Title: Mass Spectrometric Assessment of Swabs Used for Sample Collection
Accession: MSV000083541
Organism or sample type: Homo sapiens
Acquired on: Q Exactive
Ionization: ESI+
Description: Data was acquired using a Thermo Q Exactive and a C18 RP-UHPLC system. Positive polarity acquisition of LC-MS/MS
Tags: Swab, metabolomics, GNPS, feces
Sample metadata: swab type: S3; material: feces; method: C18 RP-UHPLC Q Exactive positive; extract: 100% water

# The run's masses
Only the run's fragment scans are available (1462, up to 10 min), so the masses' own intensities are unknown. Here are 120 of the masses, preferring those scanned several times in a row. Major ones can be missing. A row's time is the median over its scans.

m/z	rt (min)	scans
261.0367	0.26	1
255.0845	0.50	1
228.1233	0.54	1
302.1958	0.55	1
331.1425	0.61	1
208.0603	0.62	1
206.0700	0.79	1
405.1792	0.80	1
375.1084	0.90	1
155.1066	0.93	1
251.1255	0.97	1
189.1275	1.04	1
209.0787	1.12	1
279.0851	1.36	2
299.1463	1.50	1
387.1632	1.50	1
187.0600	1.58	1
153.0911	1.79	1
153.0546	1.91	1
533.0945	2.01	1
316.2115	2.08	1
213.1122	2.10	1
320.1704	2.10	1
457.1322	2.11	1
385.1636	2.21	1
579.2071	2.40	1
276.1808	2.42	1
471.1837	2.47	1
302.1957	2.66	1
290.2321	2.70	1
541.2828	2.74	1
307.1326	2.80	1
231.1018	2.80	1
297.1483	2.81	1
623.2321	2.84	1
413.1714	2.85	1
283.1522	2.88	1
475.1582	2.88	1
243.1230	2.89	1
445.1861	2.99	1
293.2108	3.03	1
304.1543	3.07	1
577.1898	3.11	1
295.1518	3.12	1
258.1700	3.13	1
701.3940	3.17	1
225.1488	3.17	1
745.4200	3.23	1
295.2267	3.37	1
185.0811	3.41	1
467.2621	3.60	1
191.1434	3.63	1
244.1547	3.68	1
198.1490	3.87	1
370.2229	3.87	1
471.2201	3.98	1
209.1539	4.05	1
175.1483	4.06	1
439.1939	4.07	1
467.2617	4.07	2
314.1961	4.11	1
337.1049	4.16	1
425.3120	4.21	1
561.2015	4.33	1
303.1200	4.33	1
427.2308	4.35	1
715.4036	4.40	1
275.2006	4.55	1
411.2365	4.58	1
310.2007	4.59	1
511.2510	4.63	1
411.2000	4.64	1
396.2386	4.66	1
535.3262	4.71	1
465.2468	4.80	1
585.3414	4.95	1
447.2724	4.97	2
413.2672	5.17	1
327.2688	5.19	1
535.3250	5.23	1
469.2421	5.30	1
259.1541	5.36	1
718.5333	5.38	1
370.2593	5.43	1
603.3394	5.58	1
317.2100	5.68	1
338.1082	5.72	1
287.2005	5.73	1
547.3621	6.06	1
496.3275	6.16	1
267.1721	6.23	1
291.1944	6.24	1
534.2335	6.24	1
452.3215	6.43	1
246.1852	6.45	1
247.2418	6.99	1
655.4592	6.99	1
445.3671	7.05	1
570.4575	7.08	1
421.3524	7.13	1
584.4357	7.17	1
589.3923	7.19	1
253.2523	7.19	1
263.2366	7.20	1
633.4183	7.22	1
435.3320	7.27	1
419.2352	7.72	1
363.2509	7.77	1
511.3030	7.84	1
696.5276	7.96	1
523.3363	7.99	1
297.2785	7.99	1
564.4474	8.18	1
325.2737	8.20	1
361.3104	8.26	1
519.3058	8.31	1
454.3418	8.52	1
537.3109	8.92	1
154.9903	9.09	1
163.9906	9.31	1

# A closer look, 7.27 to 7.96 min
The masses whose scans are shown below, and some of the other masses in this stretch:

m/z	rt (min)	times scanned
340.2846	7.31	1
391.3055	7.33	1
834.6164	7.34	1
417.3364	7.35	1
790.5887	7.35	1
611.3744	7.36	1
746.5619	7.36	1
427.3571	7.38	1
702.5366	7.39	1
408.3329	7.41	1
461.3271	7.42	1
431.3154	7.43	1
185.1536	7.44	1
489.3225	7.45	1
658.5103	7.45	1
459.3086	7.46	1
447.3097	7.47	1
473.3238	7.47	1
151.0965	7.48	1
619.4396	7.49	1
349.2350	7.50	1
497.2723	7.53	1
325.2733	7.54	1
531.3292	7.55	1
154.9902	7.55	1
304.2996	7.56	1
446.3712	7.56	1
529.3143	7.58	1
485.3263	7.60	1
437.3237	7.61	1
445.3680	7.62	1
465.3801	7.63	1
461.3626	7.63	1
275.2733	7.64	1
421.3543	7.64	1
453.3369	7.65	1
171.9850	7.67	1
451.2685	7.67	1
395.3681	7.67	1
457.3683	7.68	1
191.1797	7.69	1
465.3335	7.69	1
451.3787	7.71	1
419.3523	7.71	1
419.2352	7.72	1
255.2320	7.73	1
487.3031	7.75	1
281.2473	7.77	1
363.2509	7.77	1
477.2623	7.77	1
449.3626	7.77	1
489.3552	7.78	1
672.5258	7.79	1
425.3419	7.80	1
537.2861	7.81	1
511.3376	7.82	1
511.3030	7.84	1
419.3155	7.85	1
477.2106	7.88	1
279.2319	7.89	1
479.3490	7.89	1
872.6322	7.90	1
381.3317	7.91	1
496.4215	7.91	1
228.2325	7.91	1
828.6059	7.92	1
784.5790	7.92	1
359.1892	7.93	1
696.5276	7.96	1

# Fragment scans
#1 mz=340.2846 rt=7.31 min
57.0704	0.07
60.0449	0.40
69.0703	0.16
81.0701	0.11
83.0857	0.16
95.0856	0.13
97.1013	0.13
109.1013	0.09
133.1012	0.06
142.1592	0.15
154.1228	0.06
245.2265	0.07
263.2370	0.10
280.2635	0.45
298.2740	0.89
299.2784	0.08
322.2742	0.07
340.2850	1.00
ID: C20H38NO3+; most likely C20H37NO3 as [M+H]+. No structure assigned. Likely class: Fatty Acyls.
Peaks: m/z 340.2850 precursor; m/z 322.2742 C20H36NO2+ loss of H2O; m/z 298.2740 C18H36NO2+ loss of C2H2O; m/z 280.2635 C18H34NO+ loss of C2H4O2; m/z 263.2370 C18H31O+ loss of C2H7NO2; m/z 245.2265 C18H29+; m/z 154.1228 C9H16NO+ loss of C11H22O2; m/z 142.1592 C9H20N+ loss of C11H18O3; m/z 133.1012 C10H13+; m/z 109.1013 C8H13+; m/z 97.1013 C7H13+; m/z 95.0856 C7H11+; m/z 83.0857 C6H11+; m/z 81.0701 C6H9+; m/z 69.0703 C5H9+; m/z 60.0449 C2H6NO+; m/z 57.0704 C4H9+

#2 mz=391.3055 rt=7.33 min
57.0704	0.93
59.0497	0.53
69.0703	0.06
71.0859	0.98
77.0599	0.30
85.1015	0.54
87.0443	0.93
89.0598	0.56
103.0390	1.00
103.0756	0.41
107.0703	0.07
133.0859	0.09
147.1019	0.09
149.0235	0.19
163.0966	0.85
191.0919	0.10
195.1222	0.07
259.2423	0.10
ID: C21H43O6+; most likely C21H42O6 as [M+H]+. No structure assigned.
Chance of each structure for C21H42O6 [M+H]+: 18% 2-[2-[2-(2-tridecoxyethoxy)ethoxy]ethoxy]acetic acid, CCCCCCCCCCCCCOCCOCCOCCOCC(=O)O; 9% tridecyl 2-[2-[2-(2-hydroxyethoxy)ethoxy]ethoxy]acetate, CCCCCCCCCCCCCOC(=O)COCCOCCOCCO; 73% other
Peaks: m/z 259.2423 C19H31+; m/z 195.1222 C8H19O5+ loss of C13H24O; m/z 191.0919 C8H15O5+; m/z 163.0966 C7H15O4+; m/z 147.1019 C7H15O3+; m/z 107.0703 C4H11O3+; m/z 103.0756 C5H11O2+; m/z 103.0390 C4H7O3+; m/z 87.0443 C4H7O2+; m/z 85.1015 C6H13+; m/z 77.0599 C3H9O2+; m/z 71.0859 C5H11+; m/z 69.0703 C5H9+; m/z 59.0497 C3H7O+; m/z 57.0704 C4H9+

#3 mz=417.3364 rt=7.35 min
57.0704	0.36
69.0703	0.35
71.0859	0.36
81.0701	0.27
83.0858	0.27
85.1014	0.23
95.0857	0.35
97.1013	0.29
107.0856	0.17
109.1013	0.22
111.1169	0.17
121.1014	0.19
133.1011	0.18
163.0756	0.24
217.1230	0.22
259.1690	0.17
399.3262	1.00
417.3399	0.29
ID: Level 3: related to the [M+H-H2O]+ ion of 7alpha-Hydroxycholesterol, CC(C)CCCC(C)C1CCC2C3C(O)C=C4CC(O)CCC4(C)C3CCC12C, with +O2 (+31.9898 Da). Ion formula C27H45O3+. Probably two more oxygens; the site is not known. The scaffold is a hypothesis.
Peaks: m/z 417.3399 precursor; m/z 399.3262 C27H43O2+ loss of H2O; m/z 259.1690 C17H23O2+ loss of C10H22O; m/z 217.1230 C14H17O2+; m/z 163.0756 C10H11O2+; m/z 133.1011 C10H13+; m/z 121.1014 C9H13+; m/z 111.1169 C8H15+; m/z 109.1013 C8H13+; m/z 107.0856 C8H11+; m/z 97.1013 C7H13+; m/z 95.0857 C7H11+; m/z 83.0858 C6H11+; m/z 81.0701 C6H9+; m/z 71.0859 C5H11+; m/z 69.0703 C5H9+; m/z 57.0704 C4H9+

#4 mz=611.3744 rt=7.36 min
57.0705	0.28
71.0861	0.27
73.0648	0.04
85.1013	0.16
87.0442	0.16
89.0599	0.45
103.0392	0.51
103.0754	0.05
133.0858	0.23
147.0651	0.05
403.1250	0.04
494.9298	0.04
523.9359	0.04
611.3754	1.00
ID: Fragments with one fitting formula: 103.0754 C5H11O2+, 103.0392 C4H7O3+, 89.0599 C4H9O2+, 87.0442 C4H7O2+, 85.1013 C6H13+, 73.0648 C4H9O+, 71.0861 C5H11+, 57.0705 C4H9+. Often a marker: 89.0599 (polyethylene glycol unit); isomers are possible. Candidate ion formulas, none certain: C28H55N2O12+ 0.19. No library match.

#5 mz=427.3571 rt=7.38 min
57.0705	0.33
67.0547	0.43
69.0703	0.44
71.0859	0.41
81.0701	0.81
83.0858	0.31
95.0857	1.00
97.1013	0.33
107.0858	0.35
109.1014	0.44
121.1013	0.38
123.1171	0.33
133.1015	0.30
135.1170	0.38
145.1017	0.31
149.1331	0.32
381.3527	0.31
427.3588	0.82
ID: The ion is C29H47O2+.
Peaks: m/z 427.3588 precursor; m/z 381.3527 C28H45+ loss of CH2O2; m/z 149.1331 C11H17+; m/z 145.1017 C11H13+; m/z 135.1170 C10H15+; m/z 133.1015 C10H13+; m/z 123.1171 C9H15+; m/z 121.1013 C9H13+; m/z 109.1014 C8H13+; m/z 107.0858 C8H11+; m/z 97.1013 C7H13+; m/z 95.0857 C7H11+; m/z 83.0858 C6H11+; m/z 81.0701 C6H9+; m/z 71.0859 C5H11+; m/z 69.0703 C5H9+; m/z 67.0547 C5H7+; m/z 57.0705 C4H9+

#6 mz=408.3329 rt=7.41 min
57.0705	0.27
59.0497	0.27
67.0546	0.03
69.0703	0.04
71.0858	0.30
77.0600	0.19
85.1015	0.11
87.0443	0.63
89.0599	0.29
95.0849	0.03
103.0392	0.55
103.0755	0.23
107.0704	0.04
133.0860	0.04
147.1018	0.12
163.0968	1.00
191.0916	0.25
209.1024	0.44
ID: Appears at about the same time as scan 2, and together they fit one molecule, C21H42O6, as [M+H]+ there and [M+NH4]+ here. So this ion is probably C21H46NO6+.
Peaks: m/z 209.1024 C8H17O6+ loss of C13H29N; m/z 191.0916 C8H15O5+; m/z 163.0968 C7H15O4+; m/z 147.1018 C7H15O3+; m/z 107.0704 C4H11O3+; m/z 103.0755 C5H11O2+; m/z 103.0392 C4H7O3+; m/z 87.0443 C4H7O2+; m/z 85.1015 C6H13+; m/z 77.0600 C3H9O2+; m/z 71.0858 C5H11+; m/z 59.0497 C3H7O+; m/z 57.0705 C4H9+

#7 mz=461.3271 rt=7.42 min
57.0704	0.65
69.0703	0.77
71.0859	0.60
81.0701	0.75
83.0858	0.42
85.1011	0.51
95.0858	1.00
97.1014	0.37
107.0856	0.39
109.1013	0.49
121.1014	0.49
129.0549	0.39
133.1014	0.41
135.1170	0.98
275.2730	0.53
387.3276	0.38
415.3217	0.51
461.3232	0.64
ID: Losses from the precursor: CH2O2 to 415.3217, C2H2O3 to 387.3276. Candidate ion formulas, none certain: C28H45O5+ 0.86. Assuming C28H45O5+: fragments: 415.3217 C27H43O3+, 387.3276 C26H43O2+, 275.2730 C20H35+, 135.1170 C10H15+, 133.1014 C10H13+, 129.0549 C6H9O3+, 121.1014 C9H13+, 109.1013 C8H13+, 107.0856 C8H11+, 97.1014 C7H13+, 95.0858 C7H11+, 85.1011 C6H13+, 83.0858 C6H11+, 81.0701 C6H9+, 71.0859 C5H11+, 69.0703 C5H9+, 57.0704 C4H9+. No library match.

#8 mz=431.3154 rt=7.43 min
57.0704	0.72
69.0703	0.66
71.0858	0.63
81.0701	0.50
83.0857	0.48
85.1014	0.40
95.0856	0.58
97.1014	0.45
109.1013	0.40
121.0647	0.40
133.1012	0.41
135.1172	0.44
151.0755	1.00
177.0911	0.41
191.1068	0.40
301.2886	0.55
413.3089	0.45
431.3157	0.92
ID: The ion is C27H43O4+.
Peaks: m/z 431.3157 precursor; m/z 301.2886 C22H37+ loss of C5H6O4; m/z 191.1068 C12H15O2+; m/z 177.0911 C11H13O2+; m/z 151.0755 C9H11O2+; m/z 135.1172 C10H15+; m/z 133.1012 C10H13+; m/z 121.0647 C8H9O+; m/z 109.1013 C8H13+; m/z 97.1014 C7H13+; m/z 95.0856 C7H11+; m/z 85.1014 C6H13+; m/z 83.0857 C6H11+; m/z 81.0701 C6H9+; m/z 71.0858 C5H11+; m/z 69.0703 C5H9+; m/z 57.0704 C4H9+

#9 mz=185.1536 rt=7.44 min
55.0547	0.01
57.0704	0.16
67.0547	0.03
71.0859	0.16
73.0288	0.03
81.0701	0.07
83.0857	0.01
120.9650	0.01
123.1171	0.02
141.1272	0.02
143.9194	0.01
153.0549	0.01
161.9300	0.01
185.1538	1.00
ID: The ion is C11H21O2+.
Peaks: m/z 185.1538 precursor; m/z 141.1272 C9H17O+ loss of C2H4O; m/z 123.1171 C9H15+ loss of C2H6O2; m/z 81.0701 C6H9+ loss of C5H12O2; m/z 73.0288 C3H5O2+ loss of C8H16; m/z 71.0859 C5H11+ loss of C6H10O2; m/z 67.0547 C5H7+ loss of C6H14O2; m/z 57.0704 C4H9+ loss of C7H12O2; m/z 55.0547 C4H7+ loss of C7H14O2

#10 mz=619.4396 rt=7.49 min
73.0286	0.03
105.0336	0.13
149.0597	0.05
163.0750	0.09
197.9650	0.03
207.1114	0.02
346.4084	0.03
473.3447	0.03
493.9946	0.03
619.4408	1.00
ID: C31H64NaO10+; most likely C31H64O10 as [M+Na]+. No structure assigned. Likely class: Organooxygen compounds. This ion alone may not settle the call.
Peaks: m/z 619.4408 precursor; m/z 473.3447 C24H50NaO7+ loss of C7H14O3; m/z 163.0750 C10H11O2+; m/z 149.0597 C9H9O2+; m/z 105.0336 C7H5O+; m/z 73.0286 C3H5O2+

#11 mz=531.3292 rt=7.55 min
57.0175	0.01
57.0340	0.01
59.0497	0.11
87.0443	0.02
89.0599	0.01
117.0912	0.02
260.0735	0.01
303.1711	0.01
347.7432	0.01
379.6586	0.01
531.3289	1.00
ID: Candidate ion formulas, none certain: C24H52O10P+ 0.54. Top candidate: [M+H]+ of C24H51O10P. Assuming C24H52O10P+: assigned product ions: 117.0912 C6H13O2+, 89.0599 C4H9O2+, 87.0443 C4H7O2+, 59.0497 C3H7O+, 57.0340 C3H5O+. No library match.

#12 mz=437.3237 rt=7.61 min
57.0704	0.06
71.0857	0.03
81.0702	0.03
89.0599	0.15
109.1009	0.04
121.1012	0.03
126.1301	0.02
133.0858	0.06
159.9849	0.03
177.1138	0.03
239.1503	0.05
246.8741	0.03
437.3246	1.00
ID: Fragments with one fitting formula: 121.1012 C9H13+, 109.1009 C8H13+, 89.0599 C4H9O2+, 81.0702 C6H9+, 71.0857 C5H11+, 57.0704 C4H9+. Often a marker: 89.0599 (polyethylene glycol unit); isomers are possible. No confident formula. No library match.

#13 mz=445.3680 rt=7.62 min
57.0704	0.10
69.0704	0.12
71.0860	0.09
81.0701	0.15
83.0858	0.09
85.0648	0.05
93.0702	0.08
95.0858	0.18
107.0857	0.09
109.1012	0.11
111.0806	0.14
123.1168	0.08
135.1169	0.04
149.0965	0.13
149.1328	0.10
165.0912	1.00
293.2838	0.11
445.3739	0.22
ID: The ion is C29H49O3+. Likely class: Prenol lipids.
Peaks: m/z 293.2838 C20H37O+ loss of C9H12O2; m/z 165.0912 C10H13O2+; m/z 149.1328 C11H17+; m/z 149.0965 C10H13O+; m/z 135.1169 C10H15+; m/z 123.1168 C9H15+; m/z 111.0806 C7H11O+; m/z 109.1012 C8H13+; m/z 107.0857 C8H11+; m/z 95.0858 C7H11+; m/z 93.0702 C7H9+; m/z 85.0648 C5H9O+; m/z 83.0858 C6H11+; m/z 81.0701 C6H9+; m/z 71.0860 C5H11+; m/z 69.0704 C5H9+; m/z 57.0704 C4H9+

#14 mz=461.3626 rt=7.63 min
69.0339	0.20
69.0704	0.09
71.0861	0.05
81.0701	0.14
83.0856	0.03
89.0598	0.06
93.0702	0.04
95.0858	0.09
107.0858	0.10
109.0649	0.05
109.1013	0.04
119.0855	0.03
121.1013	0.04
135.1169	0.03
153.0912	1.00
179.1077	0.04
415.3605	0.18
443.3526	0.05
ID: The ion is C29H49O4+.
Peaks: m/z 443.3526 C29H47O3+ loss of H2O; m/z 153.0912 C9H13O2+; m/z 121.1013 C9H13+; m/z 109.0649 C7H9O+; m/z 107.0858 C8H11+; m/z 95.0858 C7H11+; m/z 93.0702 C7H9+; m/z 81.0701 C6H9+; m/z 71.0861 C5H11+; m/z 69.0704 C5H9+; m/z 69.0339 C4H5O+

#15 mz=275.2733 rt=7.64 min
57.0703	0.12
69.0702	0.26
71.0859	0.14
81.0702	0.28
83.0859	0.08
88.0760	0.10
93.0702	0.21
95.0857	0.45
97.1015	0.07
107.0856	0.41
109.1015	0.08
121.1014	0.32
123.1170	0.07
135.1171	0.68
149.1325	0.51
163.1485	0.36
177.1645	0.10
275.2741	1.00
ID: The ion is C20H35+.
Peaks: m/z 275.2741 precursor; m/z 177.1645 C13H21+ loss of C7H14; m/z 163.1485 C12H19+ loss of C8H16; m/z 149.1325 C11H17+ loss of C9H18; m/z 135.1171 C10H15+ loss of C10H20; m/z 123.1170 C9H15+ loss of C11H20; m/z 121.1014 C9H13+ loss of C11H22; m/z 109.1015 C8H13+ loss of C12H22; m/z 107.0856 C8H11+ loss of C12H24; m/z 97.1015 C7H13+ loss of C13H22; m/z 95.0857 C7H11+ loss of C13H24; m/z 93.0702 C7H9+ loss of C13H26; m/z 83.0859 C6H11+ loss of C14H24; m/z 81.0702 C6H9+ loss of C14H26; m/z 71.0859 C5H11+; m/z 69.0702 C5H9+; m/z 57.0703 C4H9+

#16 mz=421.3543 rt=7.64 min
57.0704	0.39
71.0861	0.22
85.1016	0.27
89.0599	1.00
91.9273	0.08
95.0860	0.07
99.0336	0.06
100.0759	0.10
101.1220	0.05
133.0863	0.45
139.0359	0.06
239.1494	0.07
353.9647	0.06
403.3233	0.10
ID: C23H49O6+; most likely C23H48O6 as [M+H]+. No structure assigned. Likely class: Organooxygen compounds.
Chance of each structure for C23H48O6 [M+H]+: 48% 2-[2-[2-[2-(2-tridecoxyethoxy)ethoxy]ethoxy]ethoxy]ethanol, CCCCCCCCCCCCCOCCOCCOCCOCCOCCO; 52% other
Peaks: m/z 239.1494 C10H23O6+ loss of C13H26; m/z 95.0860 C7H11+; m/z 85.1016 C6H13+; m/z 71.0861 C5H11+; m/z 57.0704 C4H9+

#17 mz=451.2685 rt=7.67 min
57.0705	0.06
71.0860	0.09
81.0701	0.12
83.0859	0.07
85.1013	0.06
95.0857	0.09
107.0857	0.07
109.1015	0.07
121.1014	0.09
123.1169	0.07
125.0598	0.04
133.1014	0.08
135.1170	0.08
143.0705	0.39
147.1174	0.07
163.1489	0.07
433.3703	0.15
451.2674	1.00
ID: Fragments with one fitting formula: 163.1489 C12H19+, 147.1174 C11H15+, 143.0705 C7H11O3+, 135.1170 C10H15+, 133.1014 C10H13+, 125.0598 C7H9O2+, 123.1169 C9H15+, 121.1014 C9H13+, 109.1015 C8H13+, 107.0857 C8H11+, 95.0857 C7H11+, 85.1013 C6H13+, 83.0859 C6H11+, 81.0701 C6H9+, 71.0860 C5H11+, 57.0705 C4H9+. No confident formula. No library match.

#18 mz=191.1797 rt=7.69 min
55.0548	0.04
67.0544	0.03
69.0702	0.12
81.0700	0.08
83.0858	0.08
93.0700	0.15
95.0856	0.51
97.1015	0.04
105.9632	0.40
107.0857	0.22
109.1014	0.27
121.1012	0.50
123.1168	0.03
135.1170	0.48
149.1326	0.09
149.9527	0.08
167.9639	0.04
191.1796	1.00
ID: The ion is C14H23+.
Peaks: m/z 191.1796 precursor; m/z 149.1326 C11H17+ loss of C3H6; m/z 135.1170 C10H15+ loss of C4H8; m/z 123.1168 C9H15+ loss of C5H8; m/z 121.1012 C9H13+ loss of C5H10; m/z 109.1014 C8H13+ loss of C6H10; m/z 107.0857 C8H11+ loss of C6H12; m/z 97.1015 C7H13+ loss of C7H10; m/z 95.0856 C7H11+ loss of C7H12; m/z 93.0700 C7H9+ loss of C7H14; m/z 83.0858 C6H11+ loss of C8H12; m/z 81.0700 C6H9+ loss of C8H14; m/z 69.0702 C5H9+ loss of C9H14; m/z 67.0544 C5H7+ loss of C9H16; m/z 55.0548 C4H7+ loss of C10H16

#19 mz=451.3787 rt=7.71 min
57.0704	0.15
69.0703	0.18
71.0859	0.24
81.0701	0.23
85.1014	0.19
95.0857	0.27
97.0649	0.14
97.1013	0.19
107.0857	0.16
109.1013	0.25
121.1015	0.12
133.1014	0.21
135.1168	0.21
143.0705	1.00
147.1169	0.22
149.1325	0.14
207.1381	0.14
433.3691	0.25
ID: Formula only (level 4): ion C28H51O4+; adduct uncertain.
Peaks: m/z 433.3691 C28H49O3+ loss of H2O; m/z 207.1381 C13H19O2+; m/z 149.1325 C11H17+; m/z 147.1169 C11H15+; m/z 143.0705 C7H11O3+; m/z 135.1168 C10H15+; m/z 133.1014 C10H13+; m/z 121.1015 C9H13+; m/z 109.1013 C8H13+; m/z 107.0857 C8H11+; m/z 97.1013 C7H13+; m/z 97.0649 C6H9O+; m/z 95.0857 C7H11+; m/z 85.1014 C6H13+; m/z 81.0701 C6H9+; m/z 71.0859 C5H11+; m/z 69.0703 C5H9+; m/z 57.0704 C4H9+

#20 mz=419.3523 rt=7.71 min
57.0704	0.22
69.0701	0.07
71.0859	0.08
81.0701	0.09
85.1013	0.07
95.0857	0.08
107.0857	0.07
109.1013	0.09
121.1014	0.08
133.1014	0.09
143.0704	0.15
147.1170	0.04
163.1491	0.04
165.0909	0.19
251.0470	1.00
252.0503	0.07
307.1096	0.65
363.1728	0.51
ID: The ion is C27H47O3+. A better scan would help confirm this. Much of the strong signal is not assigned to this ion.

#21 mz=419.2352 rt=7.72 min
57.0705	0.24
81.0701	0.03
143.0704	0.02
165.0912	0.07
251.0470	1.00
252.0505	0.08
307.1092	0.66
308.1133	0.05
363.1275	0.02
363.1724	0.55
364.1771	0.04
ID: The ion is C24H36O4P+. Likely class: Organic phosphoric acids and derivatives. May be an in-source fragment.
Peaks: m/z 363.1724 C20H28O4P+ loss of C4H8; m/z 307.1092 C16H20O4P+ loss of C8H16; m/z 251.0470 C12H12O4P+ loss of C12H24; m/z 57.0705 C4H9+

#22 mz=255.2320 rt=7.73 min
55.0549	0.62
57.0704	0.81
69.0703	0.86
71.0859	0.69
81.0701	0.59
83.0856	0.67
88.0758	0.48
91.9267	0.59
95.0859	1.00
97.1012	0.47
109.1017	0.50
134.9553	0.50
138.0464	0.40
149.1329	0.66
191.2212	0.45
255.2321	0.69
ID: C16H31O2+; most likely C16H30O2 as [M+H]+. No structure assigned.
Peaks: m/z 255.2321 precursor; m/z 109.1017 C8H13+ loss of C8H18O2; m/z 97.1012 C7H13+ loss of C9H18O2; m/z 95.0859 C7H11+ loss of C9H20O2; m/z 83.0856 C6H11+ loss of C10H20O2; m/z 81.0701 C6H9+ loss of C10H22O2; m/z 71.0859 C5H11+ loss of C11H20O2; m/z 69.0703 C5H9+ loss of C11H22O2; m/z 57.0704 C4H9+ loss of C12H22O2; m/z 55.0549 C4H7+

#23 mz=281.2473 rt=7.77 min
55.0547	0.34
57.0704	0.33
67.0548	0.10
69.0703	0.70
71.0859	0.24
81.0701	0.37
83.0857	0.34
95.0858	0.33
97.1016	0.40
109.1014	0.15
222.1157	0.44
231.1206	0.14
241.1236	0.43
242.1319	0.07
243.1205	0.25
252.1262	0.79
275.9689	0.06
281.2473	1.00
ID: Ion formula probably C18H33O2+.
Peaks: m/z 281.2473 precursor; m/z 109.1014 C8H13+ loss of C10H20O2; m/z 97.1016 C7H13+ loss of C11H20O2; m/z 95.0858 C7H11+ loss of C11H22O2; m/z 83.0857 C6H11+ loss of C12H22O2; m/z 81.0701 C6H9+; m/z 71.0859 C5H11+; m/z 69.0703 C5H9+; m/z 67.0548 C5H7+; m/z 57.0704 C4H9+; m/z 55.0547 C4H7+

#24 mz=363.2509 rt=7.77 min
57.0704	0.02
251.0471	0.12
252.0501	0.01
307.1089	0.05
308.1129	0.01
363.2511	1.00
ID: Ion formula probably C20H36NaO4+.

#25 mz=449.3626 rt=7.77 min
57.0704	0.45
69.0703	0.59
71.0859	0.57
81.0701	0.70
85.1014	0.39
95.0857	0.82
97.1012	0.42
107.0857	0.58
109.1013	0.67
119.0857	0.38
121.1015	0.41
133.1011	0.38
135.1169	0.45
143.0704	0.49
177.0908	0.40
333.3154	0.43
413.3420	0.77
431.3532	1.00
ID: The ion is C28H49O4+.
Peaks: m/z 431.3532 C28H47O3+ loss of H2O; m/z 413.3420 C28H45O2+ loss of 2 H2O; m/z 333.3154 C23H41O+ loss of C5H8O3; m/z 177.0908 C11H13O2+; m/z 143.0704 C7H11O3+; m/z 135.1169 C10H15+; m/z 133.1011 C10H13+; m/z 121.1015 C9H13+; m/z 119.0857 C9H11+; m/z 109.1013 C8H13+; m/z 107.0857 C8H11+; m/z 97.1012 C7H13+; m/z 95.0857 C7H11+; m/z 85.1014 C6H13+; m/z 81.0701 C6H9+; m/z 71.0859 C5H11+; m/z 69.0703 C5H9+; m/z 57.0704 C4H9+

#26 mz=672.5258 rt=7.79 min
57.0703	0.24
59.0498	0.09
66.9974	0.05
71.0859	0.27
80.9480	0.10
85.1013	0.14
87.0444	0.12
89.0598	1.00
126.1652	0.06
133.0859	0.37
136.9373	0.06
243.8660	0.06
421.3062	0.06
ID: C34H74NO11+; most likely C34H70O11 as [M+NH4]+. No structure assigned. Likely class: Organooxygen compounds.
Peaks: m/z 133.0859 C6H13O3+; m/z 89.0598 C4H9O2+; m/z 87.0444 C4H7O2+; m/z 85.1013 C6H13+; m/z 71.0859 C5H11+; m/z 59.0498 C3H7O+; m/z 57.0703 C4H9+

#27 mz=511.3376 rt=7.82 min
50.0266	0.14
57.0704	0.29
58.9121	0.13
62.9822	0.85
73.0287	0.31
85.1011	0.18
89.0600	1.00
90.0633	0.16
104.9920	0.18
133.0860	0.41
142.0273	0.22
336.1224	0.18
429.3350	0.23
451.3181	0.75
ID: Losses from the precursor: C2H4O2 to 451.3181. Fragments with one fitting formula: 133.0860 C6H13O3+, 89.0600 C4H9O2+, 85.1011 C6H13+, 73.0287 C3H5O2+, 57.0704 C4H9+. Often a marker: 133.0860 (polyethylene glycol unit), 89.0600 (polyethylene glycol unit); isomers are possible. No confident formula. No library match.

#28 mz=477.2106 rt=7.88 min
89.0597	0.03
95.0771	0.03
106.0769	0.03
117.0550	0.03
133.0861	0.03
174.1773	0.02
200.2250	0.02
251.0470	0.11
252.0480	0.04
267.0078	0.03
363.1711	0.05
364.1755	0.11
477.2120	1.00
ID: Fragments with one fitting formula: 133.0861 C6H13O3+, 117.0550 C5H9O3+, 89.0597 C4H9O2+. Often a marker: 133.0861 (polyethylene glycol unit), 89.0597 (polyethylene glycol unit); isomers are possible. No confident formula. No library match.

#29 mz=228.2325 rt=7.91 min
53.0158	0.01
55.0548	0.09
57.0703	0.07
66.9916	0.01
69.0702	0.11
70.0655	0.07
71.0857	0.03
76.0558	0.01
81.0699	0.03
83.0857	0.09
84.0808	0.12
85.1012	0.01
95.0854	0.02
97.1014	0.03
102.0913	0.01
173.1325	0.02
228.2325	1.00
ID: C14H30NO+; most likely C14H29NO as [M+H]+. No structure assigned.
Peaks: m/z 228.2325 precursor; m/z 102.0913 C5H12NO+ loss of C9H18; m/z 97.1014 C7H13+ loss of C7H17NO; m/z 95.0854 C7H11+; m/z 85.1012 C6H13+ loss of C8H17NO; m/z 84.0808 C5H10N+ loss of C9H20O; m/z 83.0857 C6H11+ loss of C8H19NO; m/z 81.0699 C6H9+; m/z 71.0857 C5H11+ loss of C9H19NO; m/z 70.0655 C4H8N+ loss of C10H22O; m/z 69.0702 C5H9+ loss of C9H21NO; m/z 57.0703 C4H9+ loss of C10H21NO; m/z 55.0548 C4H7+ loss of C10H23NO

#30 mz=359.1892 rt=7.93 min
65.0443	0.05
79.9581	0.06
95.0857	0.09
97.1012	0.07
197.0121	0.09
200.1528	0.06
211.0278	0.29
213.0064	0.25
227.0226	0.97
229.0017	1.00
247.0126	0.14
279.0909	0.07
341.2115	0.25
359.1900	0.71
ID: Fragments with one fitting formula: 97.1012 C7H13+, 95.0857 C7H11+. No confident formula. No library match.

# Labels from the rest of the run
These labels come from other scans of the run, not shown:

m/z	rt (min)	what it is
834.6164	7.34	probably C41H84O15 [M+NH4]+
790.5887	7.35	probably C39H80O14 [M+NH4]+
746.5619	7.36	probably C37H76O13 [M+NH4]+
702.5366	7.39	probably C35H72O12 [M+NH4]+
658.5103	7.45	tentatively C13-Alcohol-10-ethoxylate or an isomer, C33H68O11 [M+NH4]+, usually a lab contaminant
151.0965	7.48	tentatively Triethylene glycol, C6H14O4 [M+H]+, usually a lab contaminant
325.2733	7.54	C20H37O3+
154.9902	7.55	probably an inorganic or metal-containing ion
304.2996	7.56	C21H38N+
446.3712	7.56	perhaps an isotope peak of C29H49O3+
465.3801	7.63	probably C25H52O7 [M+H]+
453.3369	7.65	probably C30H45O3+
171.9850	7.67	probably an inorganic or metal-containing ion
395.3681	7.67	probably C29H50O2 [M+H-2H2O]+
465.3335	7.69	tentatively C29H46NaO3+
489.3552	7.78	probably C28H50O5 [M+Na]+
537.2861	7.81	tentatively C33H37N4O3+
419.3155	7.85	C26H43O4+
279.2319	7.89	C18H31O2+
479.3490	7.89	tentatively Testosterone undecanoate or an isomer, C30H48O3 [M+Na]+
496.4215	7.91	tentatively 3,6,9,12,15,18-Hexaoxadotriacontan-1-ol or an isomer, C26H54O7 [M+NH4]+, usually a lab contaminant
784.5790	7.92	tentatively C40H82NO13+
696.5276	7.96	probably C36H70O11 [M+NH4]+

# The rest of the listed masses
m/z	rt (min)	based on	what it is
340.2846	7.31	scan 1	probably C20H37NO3 [M+H]+
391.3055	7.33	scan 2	probably C21H42O6 [M+H]+, in a PEG-type series, so probably a contaminant
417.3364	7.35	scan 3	C27H45O3+
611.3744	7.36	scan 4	unassigned
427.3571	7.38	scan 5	C29H47O2+
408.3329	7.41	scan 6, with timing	probably [M+NH4]+ of the molecule that gives 391.3055 (C21H42O6), in a PEG-type series, so probably a contaminant
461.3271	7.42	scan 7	unassigned
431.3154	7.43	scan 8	C27H43O4+
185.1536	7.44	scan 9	C11H21O2+
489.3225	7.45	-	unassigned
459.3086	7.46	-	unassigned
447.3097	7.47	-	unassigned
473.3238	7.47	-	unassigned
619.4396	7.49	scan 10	probably C31H64O10 [M+Na]+
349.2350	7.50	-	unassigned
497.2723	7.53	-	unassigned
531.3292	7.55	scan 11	unassigned
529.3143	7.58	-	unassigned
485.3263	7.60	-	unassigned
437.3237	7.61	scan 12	unassigned
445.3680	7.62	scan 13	C29H49O3+
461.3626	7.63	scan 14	C29H49O4+
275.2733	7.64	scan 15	C20H35+
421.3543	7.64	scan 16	probably C23H48O6 [M+H]+
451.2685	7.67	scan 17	unassigned
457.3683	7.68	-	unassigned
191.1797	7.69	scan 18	C14H23+
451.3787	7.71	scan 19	C28H51O4+
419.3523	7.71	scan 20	probably C27H47O3+ (the spectrum may be mixed)
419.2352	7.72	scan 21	C24H36O4P+
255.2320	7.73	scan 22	probably C16H30O2 [M+H]+
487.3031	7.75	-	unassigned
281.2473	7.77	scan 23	tentatively C18H33O2+
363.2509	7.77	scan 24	tentatively C20H36NaO4+
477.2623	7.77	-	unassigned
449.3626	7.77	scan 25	C28H49O4+
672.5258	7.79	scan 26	probably C34H70O11 [M+NH4]+
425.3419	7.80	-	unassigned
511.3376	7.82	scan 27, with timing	probably [M+2Na-H]+ of the molecule that gives 489.3552 (C28H50O5)
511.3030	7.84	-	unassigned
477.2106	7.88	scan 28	unassigned
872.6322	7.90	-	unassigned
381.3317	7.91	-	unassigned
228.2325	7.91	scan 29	probably C14H29NO [M+H]+
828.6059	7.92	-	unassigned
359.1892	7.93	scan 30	unassigned

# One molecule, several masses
- At 7.33 min, 2 masses probably come from one molecule, C21H42O6, in a PEG-type series, so probably a contaminant: 391.3055 [M+H]+ and 408.3329 [M+NH4]+.
- At 7.78 min, 2 masses probably come from one molecule, C28H50O5: 489.3552 [M+Na]+ and 511.3376 [M+2Na-H]+.